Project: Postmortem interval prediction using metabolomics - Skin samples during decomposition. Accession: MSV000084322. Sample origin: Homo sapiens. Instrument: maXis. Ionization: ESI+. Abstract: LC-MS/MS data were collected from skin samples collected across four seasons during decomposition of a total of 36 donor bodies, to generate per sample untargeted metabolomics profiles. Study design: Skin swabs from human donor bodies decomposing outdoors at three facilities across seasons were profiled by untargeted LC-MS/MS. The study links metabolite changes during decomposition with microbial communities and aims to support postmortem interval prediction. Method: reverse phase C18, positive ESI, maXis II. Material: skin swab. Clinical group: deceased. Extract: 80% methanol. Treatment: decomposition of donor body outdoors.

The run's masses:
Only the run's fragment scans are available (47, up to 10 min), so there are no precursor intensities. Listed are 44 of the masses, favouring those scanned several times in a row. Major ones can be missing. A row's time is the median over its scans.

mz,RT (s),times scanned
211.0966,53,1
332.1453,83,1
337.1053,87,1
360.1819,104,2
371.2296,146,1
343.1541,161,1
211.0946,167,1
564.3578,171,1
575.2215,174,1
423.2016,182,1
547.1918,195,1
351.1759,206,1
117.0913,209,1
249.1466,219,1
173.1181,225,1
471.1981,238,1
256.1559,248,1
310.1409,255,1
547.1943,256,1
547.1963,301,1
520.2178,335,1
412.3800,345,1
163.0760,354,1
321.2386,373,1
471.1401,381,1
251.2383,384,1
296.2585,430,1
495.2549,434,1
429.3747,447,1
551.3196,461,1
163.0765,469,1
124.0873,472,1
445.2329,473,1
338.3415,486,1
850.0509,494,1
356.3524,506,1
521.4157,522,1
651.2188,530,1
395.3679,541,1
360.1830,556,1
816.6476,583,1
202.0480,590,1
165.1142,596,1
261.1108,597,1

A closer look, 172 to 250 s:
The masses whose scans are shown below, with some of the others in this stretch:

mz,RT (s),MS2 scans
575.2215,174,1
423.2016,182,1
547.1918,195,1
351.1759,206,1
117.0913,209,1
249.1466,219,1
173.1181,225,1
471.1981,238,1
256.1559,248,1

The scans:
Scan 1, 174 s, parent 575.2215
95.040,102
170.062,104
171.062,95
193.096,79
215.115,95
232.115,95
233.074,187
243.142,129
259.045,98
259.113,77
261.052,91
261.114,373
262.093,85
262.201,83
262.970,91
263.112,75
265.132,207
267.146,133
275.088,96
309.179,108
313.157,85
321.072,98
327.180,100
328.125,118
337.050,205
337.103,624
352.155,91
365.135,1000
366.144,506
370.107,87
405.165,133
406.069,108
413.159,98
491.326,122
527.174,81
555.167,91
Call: Ion C31H36NaO9+, likely [M+Na]+ of C31H36O9; structure open. This scan alone may not settle the call.
Annotated peaks: m/z 171.062 C6H12NaO4+; m/z 261.114 C15H17O4+; m/z 267.146 C11H23O7+; m/z 321.072 C17H14NaO5+; m/z 337.050 C13H14NaO9+; m/z 337.103 C18H18NaO5+; m/z 405.165 C23H26NaO5+

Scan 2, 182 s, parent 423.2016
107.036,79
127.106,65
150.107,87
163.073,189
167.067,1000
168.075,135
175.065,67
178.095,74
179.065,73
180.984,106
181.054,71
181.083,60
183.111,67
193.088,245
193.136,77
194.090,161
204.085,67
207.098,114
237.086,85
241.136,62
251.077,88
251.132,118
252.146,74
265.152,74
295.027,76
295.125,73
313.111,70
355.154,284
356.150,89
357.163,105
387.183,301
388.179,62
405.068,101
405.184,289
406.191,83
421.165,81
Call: Tentative composition C22H31O8+. This ion alone may not settle the call. Some main peaks are unassigned, so the spectrum may be mixed.

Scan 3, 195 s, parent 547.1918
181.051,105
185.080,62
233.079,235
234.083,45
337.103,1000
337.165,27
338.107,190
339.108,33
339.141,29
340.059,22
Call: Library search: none. Candidate ion formulas, none certain: C26H31N2O11+, score 0.08.

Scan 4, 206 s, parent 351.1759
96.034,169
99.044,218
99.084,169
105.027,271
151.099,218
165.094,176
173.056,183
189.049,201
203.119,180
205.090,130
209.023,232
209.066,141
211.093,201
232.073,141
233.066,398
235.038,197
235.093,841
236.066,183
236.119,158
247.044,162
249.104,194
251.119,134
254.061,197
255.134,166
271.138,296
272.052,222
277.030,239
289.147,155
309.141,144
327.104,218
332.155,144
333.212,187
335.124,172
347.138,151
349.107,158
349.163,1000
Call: Tentative composition C17H28NaO6+. The call may need more than this one scan.

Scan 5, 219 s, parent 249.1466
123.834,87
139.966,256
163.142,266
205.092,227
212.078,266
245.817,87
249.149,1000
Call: Tentative composition C15H21O3+. This scan alone may not settle the call.

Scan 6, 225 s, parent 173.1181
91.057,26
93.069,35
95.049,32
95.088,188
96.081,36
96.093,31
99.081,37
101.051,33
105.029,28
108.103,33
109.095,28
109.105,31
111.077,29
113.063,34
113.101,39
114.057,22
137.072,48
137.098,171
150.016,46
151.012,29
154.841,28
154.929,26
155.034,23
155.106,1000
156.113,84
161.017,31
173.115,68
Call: Ion C9H17O3+, likely [M+H]+ of C9H16O3; structure open. This scan alone may not settle the call.
Possible structures for C9H16O3 [M+H]+ (probability): 0.20 Hexacyclonate, O=C(O)CC1(CO)CCCCC1; 0.07 6-(2-hydroxybutyl)oxan-2-one, CCC(O)CC1CCCC(=O)O1; 0.07 FA 9:1+1O, O=CCCCCCCCC(=O)O; 0.06 8-oxo-nonanoic acid, CC(=O)CCCCCCC(=O)O; 0.60 not listed
Annotated peaks: m/z 155.106 C9H15O2+

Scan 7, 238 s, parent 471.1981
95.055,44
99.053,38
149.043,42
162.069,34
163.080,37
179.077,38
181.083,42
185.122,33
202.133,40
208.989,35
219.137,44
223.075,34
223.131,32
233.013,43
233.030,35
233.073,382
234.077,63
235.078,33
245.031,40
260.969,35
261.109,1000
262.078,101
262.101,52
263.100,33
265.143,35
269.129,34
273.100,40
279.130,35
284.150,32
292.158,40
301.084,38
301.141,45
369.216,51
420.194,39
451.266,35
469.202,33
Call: Ion C24H32NaO8+, likely [M+Na]+ of C24H32O8; structure open. This scan alone may not settle the call.
Annotated peaks: m/z 149.043 C5H9O5+; m/z 181.083 C8H14NaO3+; m/z 245.031 C9H9O8+

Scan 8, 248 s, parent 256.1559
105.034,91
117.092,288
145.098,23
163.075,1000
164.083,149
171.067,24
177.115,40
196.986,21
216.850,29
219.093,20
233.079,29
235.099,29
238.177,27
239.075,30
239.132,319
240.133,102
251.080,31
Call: Ion C13H22NO4+, likely [M+NH4]+ of C13H18O4; structure open. Likely class: Benzene and substituted derivatives. This scan alone may not settle the call.
Annotated peaks: m/z 105.034 C7H5O+; m/z 117.092 C6H13O2+; m/z 163.075 C10H11O2+

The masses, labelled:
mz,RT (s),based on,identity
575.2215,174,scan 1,probably C31H36O9 [M+Na]+
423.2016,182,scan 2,tentatively C22H31O8+ (the spectrum may be mixed)
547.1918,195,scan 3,unassigned
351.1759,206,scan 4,tentatively C17H28NaO6+
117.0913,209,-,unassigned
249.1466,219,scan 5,tentatively C15H21O3+
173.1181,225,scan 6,probably C9H16O3 [M+H]+
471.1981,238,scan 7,probably C24H32O8 [M+Na]+
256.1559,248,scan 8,probably C13H18O4 [M+NH4]+